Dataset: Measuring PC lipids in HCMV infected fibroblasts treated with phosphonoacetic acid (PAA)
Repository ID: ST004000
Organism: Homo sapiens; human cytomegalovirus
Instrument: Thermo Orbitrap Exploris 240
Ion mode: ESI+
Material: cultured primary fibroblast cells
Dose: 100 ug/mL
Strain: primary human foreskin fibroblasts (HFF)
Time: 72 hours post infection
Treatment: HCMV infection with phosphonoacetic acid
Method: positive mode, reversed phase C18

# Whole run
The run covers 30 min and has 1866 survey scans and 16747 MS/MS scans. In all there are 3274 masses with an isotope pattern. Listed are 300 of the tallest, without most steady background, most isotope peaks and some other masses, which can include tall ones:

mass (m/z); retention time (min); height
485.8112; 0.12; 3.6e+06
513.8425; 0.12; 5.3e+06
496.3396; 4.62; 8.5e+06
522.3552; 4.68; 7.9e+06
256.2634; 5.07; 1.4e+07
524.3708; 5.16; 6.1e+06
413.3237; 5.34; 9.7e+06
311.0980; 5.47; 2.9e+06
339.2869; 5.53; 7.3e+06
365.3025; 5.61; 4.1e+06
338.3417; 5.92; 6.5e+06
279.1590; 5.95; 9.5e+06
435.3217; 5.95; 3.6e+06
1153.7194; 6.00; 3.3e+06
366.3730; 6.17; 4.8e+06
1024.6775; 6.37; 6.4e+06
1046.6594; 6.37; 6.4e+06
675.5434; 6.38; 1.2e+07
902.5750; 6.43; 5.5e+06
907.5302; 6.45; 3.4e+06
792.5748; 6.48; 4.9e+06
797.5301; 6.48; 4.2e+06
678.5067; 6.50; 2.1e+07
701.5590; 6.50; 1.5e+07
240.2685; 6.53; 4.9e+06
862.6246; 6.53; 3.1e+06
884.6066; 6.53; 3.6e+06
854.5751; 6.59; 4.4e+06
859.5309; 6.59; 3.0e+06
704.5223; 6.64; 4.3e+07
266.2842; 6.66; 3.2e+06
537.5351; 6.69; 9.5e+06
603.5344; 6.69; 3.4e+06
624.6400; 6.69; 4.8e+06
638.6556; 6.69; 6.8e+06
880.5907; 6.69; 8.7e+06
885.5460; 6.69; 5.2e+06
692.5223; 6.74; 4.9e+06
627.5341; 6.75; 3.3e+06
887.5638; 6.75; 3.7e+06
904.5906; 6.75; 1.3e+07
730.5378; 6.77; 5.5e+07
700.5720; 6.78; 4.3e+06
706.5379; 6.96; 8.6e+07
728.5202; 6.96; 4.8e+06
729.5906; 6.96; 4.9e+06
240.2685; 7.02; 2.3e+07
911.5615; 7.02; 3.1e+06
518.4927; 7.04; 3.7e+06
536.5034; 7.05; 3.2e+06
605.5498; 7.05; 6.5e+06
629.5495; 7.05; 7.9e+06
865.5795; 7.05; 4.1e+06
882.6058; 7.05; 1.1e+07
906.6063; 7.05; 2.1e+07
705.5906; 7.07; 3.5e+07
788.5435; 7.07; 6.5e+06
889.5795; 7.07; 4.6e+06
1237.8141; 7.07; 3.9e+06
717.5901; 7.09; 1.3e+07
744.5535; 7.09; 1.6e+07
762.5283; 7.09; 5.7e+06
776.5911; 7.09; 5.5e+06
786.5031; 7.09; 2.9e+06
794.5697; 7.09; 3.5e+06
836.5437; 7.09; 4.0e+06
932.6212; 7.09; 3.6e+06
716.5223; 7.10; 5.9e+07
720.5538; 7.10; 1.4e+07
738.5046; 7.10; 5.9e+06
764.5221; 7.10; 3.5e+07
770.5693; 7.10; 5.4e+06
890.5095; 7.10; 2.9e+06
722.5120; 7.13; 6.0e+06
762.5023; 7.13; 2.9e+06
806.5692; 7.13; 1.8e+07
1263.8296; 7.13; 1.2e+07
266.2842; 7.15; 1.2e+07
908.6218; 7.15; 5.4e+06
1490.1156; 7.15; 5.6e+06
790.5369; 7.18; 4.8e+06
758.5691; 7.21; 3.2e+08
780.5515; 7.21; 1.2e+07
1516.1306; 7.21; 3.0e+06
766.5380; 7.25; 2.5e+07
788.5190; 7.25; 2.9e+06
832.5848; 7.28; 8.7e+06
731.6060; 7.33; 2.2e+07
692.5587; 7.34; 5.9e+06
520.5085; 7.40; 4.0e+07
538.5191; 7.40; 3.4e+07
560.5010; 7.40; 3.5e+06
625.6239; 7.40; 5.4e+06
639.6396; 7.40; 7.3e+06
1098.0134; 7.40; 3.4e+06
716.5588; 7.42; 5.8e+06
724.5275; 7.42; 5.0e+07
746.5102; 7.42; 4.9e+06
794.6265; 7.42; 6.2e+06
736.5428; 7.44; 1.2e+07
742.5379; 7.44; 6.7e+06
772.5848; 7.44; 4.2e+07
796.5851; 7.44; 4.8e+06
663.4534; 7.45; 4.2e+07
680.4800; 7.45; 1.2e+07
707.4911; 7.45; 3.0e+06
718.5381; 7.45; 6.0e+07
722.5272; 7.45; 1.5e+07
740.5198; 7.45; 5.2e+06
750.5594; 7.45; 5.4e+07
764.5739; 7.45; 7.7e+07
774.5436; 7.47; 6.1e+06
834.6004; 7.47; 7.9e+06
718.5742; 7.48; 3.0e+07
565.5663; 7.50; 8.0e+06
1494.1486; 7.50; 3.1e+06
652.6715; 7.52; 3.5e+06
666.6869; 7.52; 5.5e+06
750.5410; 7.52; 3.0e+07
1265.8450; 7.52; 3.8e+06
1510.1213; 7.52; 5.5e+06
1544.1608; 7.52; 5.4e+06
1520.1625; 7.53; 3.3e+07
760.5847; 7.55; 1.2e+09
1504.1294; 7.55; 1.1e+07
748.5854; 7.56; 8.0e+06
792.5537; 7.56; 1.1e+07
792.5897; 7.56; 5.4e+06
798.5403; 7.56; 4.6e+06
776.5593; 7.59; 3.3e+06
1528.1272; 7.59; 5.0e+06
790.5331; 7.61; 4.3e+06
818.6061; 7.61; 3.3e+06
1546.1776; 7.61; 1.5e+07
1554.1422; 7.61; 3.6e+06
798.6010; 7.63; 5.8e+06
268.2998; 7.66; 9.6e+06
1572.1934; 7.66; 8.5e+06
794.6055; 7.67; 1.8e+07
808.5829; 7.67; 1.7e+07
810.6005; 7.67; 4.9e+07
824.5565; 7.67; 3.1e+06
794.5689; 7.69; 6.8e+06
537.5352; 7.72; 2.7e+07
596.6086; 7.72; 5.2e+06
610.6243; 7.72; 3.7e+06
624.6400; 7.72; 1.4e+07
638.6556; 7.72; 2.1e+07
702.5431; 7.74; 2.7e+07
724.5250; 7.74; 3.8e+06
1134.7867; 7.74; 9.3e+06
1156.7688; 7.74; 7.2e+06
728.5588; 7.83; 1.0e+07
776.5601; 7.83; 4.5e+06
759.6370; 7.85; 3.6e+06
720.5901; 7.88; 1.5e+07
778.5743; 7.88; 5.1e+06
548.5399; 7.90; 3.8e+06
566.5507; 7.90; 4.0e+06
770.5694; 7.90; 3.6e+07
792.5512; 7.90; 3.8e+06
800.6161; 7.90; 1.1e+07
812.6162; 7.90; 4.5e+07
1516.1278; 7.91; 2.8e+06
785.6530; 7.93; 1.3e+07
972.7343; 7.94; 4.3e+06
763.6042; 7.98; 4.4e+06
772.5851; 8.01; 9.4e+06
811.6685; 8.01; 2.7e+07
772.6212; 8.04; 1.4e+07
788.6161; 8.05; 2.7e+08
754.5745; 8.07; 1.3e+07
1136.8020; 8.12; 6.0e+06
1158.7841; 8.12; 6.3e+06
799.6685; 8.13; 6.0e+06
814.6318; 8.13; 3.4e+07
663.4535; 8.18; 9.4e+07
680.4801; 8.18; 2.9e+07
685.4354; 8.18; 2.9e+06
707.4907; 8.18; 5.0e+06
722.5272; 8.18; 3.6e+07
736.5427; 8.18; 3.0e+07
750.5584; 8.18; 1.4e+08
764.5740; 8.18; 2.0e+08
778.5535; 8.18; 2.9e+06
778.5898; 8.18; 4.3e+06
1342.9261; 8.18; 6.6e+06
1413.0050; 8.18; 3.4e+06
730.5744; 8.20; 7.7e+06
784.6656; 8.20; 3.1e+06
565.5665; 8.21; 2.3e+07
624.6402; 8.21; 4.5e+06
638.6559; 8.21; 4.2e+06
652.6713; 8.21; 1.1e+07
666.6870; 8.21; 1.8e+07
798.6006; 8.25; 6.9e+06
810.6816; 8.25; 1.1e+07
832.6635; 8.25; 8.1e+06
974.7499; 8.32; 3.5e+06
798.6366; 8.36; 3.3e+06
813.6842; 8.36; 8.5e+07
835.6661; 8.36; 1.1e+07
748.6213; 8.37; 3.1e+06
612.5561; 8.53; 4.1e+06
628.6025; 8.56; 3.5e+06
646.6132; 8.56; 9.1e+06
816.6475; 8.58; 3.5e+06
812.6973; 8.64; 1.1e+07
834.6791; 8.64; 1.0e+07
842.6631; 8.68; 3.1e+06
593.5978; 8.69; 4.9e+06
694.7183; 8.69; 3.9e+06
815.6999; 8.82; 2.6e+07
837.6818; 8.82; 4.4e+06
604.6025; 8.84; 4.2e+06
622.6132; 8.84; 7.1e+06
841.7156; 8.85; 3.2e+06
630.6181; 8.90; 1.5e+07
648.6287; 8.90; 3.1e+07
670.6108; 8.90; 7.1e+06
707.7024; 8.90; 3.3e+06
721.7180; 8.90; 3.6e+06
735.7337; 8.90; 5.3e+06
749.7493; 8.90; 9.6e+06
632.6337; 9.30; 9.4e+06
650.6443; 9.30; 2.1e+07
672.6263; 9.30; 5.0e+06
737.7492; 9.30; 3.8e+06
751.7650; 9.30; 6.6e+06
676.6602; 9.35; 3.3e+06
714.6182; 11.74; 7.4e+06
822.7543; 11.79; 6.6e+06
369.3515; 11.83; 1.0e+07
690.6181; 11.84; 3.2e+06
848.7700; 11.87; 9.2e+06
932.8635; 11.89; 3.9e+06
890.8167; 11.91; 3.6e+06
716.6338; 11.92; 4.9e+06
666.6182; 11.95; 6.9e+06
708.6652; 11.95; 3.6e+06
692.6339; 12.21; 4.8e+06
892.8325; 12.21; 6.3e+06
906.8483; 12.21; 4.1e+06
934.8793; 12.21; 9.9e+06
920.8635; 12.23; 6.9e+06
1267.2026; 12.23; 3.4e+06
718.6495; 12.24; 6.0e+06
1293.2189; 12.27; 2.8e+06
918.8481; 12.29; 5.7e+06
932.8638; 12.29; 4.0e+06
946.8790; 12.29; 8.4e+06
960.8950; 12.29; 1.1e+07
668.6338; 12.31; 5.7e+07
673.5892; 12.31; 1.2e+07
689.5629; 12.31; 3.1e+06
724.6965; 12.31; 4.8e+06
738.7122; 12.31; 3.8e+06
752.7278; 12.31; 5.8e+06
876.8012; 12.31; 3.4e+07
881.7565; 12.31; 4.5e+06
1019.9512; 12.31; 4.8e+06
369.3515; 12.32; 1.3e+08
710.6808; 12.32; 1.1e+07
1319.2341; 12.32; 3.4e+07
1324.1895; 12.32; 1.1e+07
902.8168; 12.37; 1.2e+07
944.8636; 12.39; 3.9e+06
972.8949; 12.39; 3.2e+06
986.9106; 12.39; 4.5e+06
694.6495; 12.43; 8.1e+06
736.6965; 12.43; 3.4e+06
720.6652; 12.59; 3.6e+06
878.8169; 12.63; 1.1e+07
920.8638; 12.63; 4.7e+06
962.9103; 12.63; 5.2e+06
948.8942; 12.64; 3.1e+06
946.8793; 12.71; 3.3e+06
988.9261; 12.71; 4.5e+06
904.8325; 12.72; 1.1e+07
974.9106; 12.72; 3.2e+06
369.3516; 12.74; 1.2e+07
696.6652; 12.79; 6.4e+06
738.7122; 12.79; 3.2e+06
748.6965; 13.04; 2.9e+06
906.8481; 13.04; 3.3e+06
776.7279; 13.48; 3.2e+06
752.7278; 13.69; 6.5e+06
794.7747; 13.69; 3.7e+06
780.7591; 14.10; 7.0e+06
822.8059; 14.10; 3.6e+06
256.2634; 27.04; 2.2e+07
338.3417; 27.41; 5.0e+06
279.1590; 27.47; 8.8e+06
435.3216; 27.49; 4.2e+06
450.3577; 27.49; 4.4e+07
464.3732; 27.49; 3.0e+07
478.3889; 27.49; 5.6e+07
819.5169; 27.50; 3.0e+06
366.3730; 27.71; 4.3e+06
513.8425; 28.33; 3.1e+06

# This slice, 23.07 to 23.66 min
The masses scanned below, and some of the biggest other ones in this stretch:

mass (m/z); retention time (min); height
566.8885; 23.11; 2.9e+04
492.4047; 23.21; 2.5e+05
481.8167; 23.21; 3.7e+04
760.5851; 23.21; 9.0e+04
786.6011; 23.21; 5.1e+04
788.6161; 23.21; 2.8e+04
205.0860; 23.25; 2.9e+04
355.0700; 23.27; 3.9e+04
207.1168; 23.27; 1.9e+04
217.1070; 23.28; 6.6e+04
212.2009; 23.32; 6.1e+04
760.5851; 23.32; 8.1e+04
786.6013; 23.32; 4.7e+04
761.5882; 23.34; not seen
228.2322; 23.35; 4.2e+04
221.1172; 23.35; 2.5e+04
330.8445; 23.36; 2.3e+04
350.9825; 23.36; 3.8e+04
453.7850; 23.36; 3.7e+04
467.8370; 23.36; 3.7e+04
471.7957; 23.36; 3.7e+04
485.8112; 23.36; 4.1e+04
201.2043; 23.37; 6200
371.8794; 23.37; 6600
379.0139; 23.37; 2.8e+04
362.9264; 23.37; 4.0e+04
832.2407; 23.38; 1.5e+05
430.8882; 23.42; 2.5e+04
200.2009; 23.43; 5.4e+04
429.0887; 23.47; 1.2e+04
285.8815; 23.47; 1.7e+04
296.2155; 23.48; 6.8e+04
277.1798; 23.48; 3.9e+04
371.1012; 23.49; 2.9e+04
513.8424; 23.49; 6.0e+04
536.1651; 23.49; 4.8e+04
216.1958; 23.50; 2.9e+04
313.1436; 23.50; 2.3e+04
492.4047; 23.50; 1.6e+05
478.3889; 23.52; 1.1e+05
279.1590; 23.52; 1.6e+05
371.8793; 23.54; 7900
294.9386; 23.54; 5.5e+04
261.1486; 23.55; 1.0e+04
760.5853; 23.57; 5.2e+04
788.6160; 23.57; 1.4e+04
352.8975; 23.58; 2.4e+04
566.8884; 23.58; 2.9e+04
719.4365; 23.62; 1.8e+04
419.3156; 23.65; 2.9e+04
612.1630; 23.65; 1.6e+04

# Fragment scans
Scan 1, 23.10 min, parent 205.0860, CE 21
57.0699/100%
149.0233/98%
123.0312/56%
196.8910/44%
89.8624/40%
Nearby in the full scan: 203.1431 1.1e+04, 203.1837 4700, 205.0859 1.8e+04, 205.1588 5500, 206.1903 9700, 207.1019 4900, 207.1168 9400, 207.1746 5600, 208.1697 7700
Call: Ion formula C12H13O3+; adduct and structure open. Estimated probability 0.92.
Peaks:
m/z 57.0699 C4H9+
m/z 149.0233 C8H5O3+ loss of C4H8

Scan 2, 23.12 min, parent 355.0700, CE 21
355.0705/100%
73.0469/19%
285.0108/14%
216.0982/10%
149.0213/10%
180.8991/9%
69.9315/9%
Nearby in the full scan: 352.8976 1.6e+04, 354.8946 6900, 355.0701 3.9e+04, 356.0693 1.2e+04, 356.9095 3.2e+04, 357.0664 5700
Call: Likely siloxane background ion. A better scan would help confirm this. Estimated probability 0.93.

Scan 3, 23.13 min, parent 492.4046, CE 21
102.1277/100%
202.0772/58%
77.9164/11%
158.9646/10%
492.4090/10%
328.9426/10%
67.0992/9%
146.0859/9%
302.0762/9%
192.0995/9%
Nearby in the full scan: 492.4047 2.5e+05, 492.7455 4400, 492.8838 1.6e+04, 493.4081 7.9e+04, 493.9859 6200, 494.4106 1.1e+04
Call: Tentative composition C30H54NO4+. A better scan would help confirm this. Estimated probability 0.86.
Peaks:
m/z 102.1277 C6H16N+
m/z 492.4090 precursor

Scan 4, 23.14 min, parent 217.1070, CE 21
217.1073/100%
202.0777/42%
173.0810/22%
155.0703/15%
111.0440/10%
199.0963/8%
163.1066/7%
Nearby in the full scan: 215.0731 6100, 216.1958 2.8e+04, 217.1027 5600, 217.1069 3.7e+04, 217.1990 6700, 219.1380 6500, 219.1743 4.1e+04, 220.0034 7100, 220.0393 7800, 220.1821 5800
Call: Tentative composition C10H17O5+. This spectrum alone may not be enough to confirm it. Estimated probability 0.80.
Ranked candidates:
bis(2-hydroxyethyl) hexanedioate, O=C(CCCCC(=O)OCCO)OCCO as [M+H-H2O]+ (0.10)
Lactone G (AA-DEG), O=C1CCCCC(=O)OCCOCCO1 as [M+H]+ (0.10)
6-[2-(2-hydroxyethoxy)ethoxy]-6-oxohexanoic acid, O=C(O)CCCCC(=O)OCCOCCO as [M+H-H2O]+ (0.07)
none of these (0.73)
Peaks:
m/z 111.0440 C6H7O2+
m/z 155.0703 C8H11O3+ loss of C2H6O2
m/z 173.0810 C8H13O4+ loss of C2H4O
m/z 199.0963 C10H15O4+ loss of H2O
m/z 217.1073 precursor

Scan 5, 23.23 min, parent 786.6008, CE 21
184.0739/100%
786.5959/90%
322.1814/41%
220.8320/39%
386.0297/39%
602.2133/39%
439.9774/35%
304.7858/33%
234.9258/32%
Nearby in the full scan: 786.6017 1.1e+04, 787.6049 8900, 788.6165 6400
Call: Level 3: PC 36:2 | C44H84NO8P | [M+H]+. Only the total of carbons and double bonds is known.
Peaks:
m/z 184.0739 C5H15NO4P+
m/z 786.5959 precursor

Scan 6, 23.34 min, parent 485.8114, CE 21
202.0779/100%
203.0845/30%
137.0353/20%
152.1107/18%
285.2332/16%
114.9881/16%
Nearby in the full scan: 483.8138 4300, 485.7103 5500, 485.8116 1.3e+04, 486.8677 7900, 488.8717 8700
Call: Likely inorganic or metal-containing ion. A better scan would help confirm this. Estimated probability 0.78.

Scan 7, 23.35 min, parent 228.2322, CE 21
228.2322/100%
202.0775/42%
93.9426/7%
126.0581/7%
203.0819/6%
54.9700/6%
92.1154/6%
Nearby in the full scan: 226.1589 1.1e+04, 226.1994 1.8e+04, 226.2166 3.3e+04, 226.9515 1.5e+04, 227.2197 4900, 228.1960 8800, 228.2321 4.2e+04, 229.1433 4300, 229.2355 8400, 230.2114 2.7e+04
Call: Tentative composition C14H30NO+. A better scan would help confirm this.

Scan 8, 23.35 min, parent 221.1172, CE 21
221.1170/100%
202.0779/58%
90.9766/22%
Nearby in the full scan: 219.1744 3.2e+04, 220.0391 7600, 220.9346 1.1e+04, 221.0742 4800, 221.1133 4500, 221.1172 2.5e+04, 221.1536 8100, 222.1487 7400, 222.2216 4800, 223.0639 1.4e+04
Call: Tentative composition C13H17O3+. A better scan would help confirm this. The spectrum may be mixed.

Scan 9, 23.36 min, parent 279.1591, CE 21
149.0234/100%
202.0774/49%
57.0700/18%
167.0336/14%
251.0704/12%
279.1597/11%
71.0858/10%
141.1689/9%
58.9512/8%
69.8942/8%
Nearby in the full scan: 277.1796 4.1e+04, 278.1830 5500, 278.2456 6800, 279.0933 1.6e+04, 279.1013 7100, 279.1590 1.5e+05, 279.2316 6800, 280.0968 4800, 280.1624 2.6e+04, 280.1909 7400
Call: Ion C16H23O4+, likely [M+H]+ of C16H22O4; structure open. Estimated probability 0.80. Likely class: Benzene and substituted derivatives. A better scan would help confirm this.
Ranked candidates for C16H22O4 [M+H]+:
Octyl hydrogen phthalate, CCCCCCCCOC(=O)c1ccccc1C(=O)O (0.19)
Dibutyl phthalate, CCCCOC(=O)c1ccccc1C(=O)OCCCC (0.04)
Diisobutyl phthalate, CC(C)COC(=O)c1ccccc1C(=O)OCC(C)C (0.03)
none of these (0.74)
Peaks:
m/z 57.0700 C4H9+
m/z 71.0858 C5H11+
m/z 149.0234 C8H5O3+
m/z 167.0336 C8H7O4+
m/z 279.1597 precursor

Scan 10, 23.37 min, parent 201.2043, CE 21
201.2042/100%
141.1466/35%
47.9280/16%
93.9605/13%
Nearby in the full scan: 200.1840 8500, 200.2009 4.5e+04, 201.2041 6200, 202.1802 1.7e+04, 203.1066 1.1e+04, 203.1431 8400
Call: Ion formula C12H26NO+; adduct and structure open. What was isolated is the M+1 isotope of that ion.

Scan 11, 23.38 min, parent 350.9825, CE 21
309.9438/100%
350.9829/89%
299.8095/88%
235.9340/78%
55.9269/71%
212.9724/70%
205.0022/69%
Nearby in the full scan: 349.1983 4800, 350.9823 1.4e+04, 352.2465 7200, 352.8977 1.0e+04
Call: Likely inorganic or metal-containing ion. Estimated probability 0.65.

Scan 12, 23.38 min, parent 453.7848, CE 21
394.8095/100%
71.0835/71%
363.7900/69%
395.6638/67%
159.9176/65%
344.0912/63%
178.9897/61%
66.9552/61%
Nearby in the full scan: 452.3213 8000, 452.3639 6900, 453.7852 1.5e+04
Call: Likely inorganic or metal-containing ion. Estimated probability 0.65.

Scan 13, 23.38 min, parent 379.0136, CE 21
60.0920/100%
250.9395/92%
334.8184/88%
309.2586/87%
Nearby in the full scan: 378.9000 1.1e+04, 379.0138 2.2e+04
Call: Likely inorganic or metal-containing ion. A better scan would help confirm this. Estimated probability 0.78.

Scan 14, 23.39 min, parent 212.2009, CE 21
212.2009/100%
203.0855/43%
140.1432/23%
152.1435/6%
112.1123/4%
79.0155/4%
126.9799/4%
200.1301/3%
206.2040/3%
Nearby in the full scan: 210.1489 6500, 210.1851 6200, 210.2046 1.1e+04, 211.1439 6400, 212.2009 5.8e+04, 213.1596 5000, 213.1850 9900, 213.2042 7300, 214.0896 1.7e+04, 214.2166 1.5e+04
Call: Tentative composition C13H26NO+.

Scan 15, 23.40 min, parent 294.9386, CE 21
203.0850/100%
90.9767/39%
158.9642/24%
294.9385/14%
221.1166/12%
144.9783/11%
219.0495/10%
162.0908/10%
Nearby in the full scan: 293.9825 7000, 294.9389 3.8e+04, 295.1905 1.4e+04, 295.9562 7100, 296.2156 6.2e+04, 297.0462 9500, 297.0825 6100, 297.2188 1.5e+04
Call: Likely salt cluster ion. Estimated probability 0.96.

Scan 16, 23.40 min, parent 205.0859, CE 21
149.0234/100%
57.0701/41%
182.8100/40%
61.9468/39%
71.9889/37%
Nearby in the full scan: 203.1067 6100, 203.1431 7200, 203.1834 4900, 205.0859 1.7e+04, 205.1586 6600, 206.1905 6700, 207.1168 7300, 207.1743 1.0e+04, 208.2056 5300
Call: Ion formula C12H13O3+; adduct and structure open. Estimated probability 0.94.
Peaks:
m/z 57.0701 C4H9+
m/z 149.0234 C8H5O3+ loss of C4H8

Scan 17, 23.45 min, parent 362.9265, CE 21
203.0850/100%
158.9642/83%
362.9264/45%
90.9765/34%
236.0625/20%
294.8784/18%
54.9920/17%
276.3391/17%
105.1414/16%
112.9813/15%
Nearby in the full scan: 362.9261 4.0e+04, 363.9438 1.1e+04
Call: Likely salt cluster ion. Estimated probability 0.86.

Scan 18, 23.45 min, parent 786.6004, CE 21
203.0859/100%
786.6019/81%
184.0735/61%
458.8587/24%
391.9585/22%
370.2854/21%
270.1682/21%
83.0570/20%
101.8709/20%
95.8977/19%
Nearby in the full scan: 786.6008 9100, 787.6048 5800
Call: Level 3: PC 36:2 | C44H84NO8P | [M+H]+.
Peaks:
m/z 184.0735 C5H15NO4P+
m/z 203.0859 C16H11+
m/z 786.6019 precursor

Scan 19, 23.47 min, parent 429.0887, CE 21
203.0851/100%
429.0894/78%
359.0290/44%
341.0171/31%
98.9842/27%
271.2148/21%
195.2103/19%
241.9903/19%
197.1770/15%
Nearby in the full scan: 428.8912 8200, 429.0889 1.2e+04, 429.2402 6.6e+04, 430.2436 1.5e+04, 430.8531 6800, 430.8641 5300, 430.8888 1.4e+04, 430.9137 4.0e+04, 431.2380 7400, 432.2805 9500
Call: Likely siloxane background ion. Estimated probability 0.95. The spectrum may be mixed.

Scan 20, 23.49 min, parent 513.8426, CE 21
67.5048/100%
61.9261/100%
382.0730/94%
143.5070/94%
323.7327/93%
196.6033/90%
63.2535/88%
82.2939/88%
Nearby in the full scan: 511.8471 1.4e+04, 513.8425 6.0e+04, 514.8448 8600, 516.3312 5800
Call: Likely inorganic or metal-containing ion. A better scan would help confirm this. Estimated probability 0.78.

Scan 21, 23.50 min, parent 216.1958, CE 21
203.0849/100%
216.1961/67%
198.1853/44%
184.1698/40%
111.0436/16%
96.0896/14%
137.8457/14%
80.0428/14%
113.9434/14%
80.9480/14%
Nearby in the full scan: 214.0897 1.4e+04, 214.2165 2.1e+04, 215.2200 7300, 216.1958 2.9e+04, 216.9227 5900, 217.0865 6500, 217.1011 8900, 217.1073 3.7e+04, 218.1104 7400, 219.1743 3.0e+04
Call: Ion formula C12H26NO2+; adduct and structure open. A better scan would help confirm this.

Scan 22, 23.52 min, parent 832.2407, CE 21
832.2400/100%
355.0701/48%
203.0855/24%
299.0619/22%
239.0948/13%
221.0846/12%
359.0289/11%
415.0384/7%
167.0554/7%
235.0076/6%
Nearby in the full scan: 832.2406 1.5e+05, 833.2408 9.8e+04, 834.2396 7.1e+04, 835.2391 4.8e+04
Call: Likely siloxane background ion. Estimated probability 0.95.

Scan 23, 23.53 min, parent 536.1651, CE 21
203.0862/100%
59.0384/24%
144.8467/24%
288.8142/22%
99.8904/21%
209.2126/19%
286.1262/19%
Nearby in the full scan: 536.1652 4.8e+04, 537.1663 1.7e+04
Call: Likely siloxane background ion. A better scan would help confirm this. Estimated probability 0.93.

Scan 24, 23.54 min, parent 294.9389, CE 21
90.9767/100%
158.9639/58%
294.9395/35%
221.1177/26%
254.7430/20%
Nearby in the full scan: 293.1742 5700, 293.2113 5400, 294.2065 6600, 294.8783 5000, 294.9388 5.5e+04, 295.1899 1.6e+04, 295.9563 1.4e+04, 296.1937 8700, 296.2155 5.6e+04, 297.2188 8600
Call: Likely salt cluster ion. Estimated probability 0.96.

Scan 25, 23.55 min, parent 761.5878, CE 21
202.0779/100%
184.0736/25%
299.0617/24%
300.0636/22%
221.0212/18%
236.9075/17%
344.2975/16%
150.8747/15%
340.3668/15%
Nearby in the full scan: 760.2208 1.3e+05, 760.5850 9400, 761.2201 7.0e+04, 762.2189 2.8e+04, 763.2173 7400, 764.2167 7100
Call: A weak lead: PC 34:1, C42H82NO8P, [M+H]+. What was isolated is the M+1 isotope of that ion. Estimated probability 0.66.

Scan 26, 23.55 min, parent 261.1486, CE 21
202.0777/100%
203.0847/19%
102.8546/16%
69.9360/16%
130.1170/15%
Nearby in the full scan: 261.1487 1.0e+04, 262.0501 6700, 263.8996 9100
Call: Tentative composition C16H21O3+. Another ion of the same compound would help confirm this. Much of the strong signal is not assigned to this ion.

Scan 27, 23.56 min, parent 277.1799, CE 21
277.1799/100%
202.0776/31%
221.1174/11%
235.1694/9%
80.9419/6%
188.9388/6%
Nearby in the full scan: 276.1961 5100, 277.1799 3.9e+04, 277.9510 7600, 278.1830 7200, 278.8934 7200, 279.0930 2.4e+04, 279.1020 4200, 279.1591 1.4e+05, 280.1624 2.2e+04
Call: Tentative composition C17H25O3+.

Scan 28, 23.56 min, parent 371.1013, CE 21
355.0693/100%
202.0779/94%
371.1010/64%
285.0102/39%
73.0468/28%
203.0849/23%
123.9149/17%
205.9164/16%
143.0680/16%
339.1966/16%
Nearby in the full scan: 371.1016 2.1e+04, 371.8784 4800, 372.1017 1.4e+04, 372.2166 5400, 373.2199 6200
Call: Likely siloxane background ion. A better scan would help confirm this. Estimated probability 0.93.

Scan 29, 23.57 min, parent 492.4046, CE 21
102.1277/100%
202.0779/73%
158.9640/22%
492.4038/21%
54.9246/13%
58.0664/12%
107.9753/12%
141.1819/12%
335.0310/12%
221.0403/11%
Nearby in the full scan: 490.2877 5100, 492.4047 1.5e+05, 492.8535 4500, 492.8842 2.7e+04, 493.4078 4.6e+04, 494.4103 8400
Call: Tentative composition C30H54NO4+. A better scan would help confirm this.

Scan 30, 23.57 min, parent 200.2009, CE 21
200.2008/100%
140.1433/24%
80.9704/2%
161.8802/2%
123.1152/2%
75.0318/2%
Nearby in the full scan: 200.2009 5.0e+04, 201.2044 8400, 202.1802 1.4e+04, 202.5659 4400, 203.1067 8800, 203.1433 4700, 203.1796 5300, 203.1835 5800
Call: Ion formula C12H26NO+; adduct and structure open. Estimated probability 0.98.
Peaks:
m/z 140.1433 C9H18N+ loss of C3H8O
m/z 200.2008 precursor

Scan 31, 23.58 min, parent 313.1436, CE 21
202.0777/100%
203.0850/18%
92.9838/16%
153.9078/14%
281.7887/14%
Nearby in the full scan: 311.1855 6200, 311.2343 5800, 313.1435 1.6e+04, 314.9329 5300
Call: Tentative composition C19H21O4+. Estimated probability 0.72.
Peaks:
m/z 202.0777 C16H10+•
m/z 203.0850 C16H11+

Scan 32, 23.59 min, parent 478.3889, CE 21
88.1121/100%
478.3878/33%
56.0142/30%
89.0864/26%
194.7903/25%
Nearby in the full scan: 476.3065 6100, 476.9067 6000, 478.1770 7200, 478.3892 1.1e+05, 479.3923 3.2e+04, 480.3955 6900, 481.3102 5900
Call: Tentative composition C29H52NO4+. Estimated probability 0.62. Likely class: Steroids and steroid derivatives.
Peaks:
m/z 88.1121 C5H14N+
m/z 478.3878 precursor

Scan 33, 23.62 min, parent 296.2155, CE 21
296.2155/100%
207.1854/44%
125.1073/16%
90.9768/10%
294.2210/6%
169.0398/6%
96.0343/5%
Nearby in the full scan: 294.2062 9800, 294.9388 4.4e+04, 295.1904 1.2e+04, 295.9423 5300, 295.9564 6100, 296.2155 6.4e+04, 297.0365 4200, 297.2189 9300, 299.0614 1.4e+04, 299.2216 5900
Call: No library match. Ranked ion formulas (unconfirmed): C16H30N3S+, score 0.28.

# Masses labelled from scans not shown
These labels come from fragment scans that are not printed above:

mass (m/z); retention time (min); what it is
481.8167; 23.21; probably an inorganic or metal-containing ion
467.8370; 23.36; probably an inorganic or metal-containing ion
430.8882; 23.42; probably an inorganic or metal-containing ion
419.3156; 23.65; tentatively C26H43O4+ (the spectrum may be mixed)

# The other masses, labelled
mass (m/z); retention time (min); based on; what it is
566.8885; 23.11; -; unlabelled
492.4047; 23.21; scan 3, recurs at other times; tentatively C30H54NO4+ (perhaps background, or a peak's tail)
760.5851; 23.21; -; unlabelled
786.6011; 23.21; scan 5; PC 36:2, C44H84NO8P [M+H]+
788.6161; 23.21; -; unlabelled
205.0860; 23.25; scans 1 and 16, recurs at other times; C12H13O3+ (perhaps background, or a peak's tail)
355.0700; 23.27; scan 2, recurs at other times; probably a siloxane background ion (perhaps background, or a peak's tail)
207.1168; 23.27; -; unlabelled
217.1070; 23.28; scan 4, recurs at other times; tentatively C10H17O5+ (perhaps background, or a peak's tail)
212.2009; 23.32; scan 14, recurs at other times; tentatively C13H26NO+ (perhaps background, or a peak's tail)
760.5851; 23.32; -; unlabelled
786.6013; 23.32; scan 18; PC 36:2, C44H84NO8P [M+H]+
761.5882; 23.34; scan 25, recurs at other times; perhaps an isotope peak of C42H83NO8P+ (not in the survey scan, so doubtful) (perhaps background, or a peak's tail)
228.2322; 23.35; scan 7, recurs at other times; tentatively C14H30NO+ (perhaps background, or a peak's tail)
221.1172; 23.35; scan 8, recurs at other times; tentatively C13H17O3+ (the spectrum may be mixed) (perhaps background, or a peak's tail)
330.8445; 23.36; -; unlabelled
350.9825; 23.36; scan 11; probably an inorganic or metal-containing ion
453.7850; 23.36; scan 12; probably an inorganic or metal-containing ion
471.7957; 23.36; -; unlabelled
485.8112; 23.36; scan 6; probably an inorganic or metal-containing ion
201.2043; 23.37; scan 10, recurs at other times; perhaps an isotope peak of C12H26NO+ (perhaps background, or a peak's tail)
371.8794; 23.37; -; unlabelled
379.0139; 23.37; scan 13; probably an inorganic or metal-containing ion
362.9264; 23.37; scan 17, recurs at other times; probably a salt cluster ion (perhaps background, or a peak's tail)
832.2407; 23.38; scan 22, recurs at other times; probably a siloxane background ion (perhaps background, or a peak's tail)
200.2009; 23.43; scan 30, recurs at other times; C12H26NO+ (perhaps background, or a peak's tail)
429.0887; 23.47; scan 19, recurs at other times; probably a siloxane background ion (perhaps background, or a peak's tail)
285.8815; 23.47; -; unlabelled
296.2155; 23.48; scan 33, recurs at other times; unlabelled (perhaps background, or a peak's tail)
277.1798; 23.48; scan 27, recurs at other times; tentatively C17H25O3+ (perhaps background, or a peak's tail)
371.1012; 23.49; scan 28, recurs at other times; probably a siloxane background ion (perhaps background, or a peak's tail)
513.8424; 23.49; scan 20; probably an inorganic or metal-containing ion
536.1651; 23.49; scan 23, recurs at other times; probably a siloxane background ion (perhaps background, or a peak's tail)
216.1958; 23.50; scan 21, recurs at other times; probably C12H26NO2+ (perhaps background, or a peak's tail)
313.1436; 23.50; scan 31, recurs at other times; tentatively C19H21O4+ (perhaps background, or a peak's tail)
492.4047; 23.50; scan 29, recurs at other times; tentatively C30H54NO4+ (perhaps background, or a peak's tail)
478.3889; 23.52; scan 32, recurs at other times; tentatively C29H52NO4+ (perhaps background, or a peak's tail)
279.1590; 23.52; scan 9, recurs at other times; probably C16H22O4 [M+H]+ (perhaps background, or a peak's tail)
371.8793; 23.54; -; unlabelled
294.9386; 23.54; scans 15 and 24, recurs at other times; probably a salt cluster ion (perhaps background, or a peak's tail)
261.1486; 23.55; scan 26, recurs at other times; tentatively C16H21O3+ (the spectrum may be mixed) (perhaps background, or a peak's tail)
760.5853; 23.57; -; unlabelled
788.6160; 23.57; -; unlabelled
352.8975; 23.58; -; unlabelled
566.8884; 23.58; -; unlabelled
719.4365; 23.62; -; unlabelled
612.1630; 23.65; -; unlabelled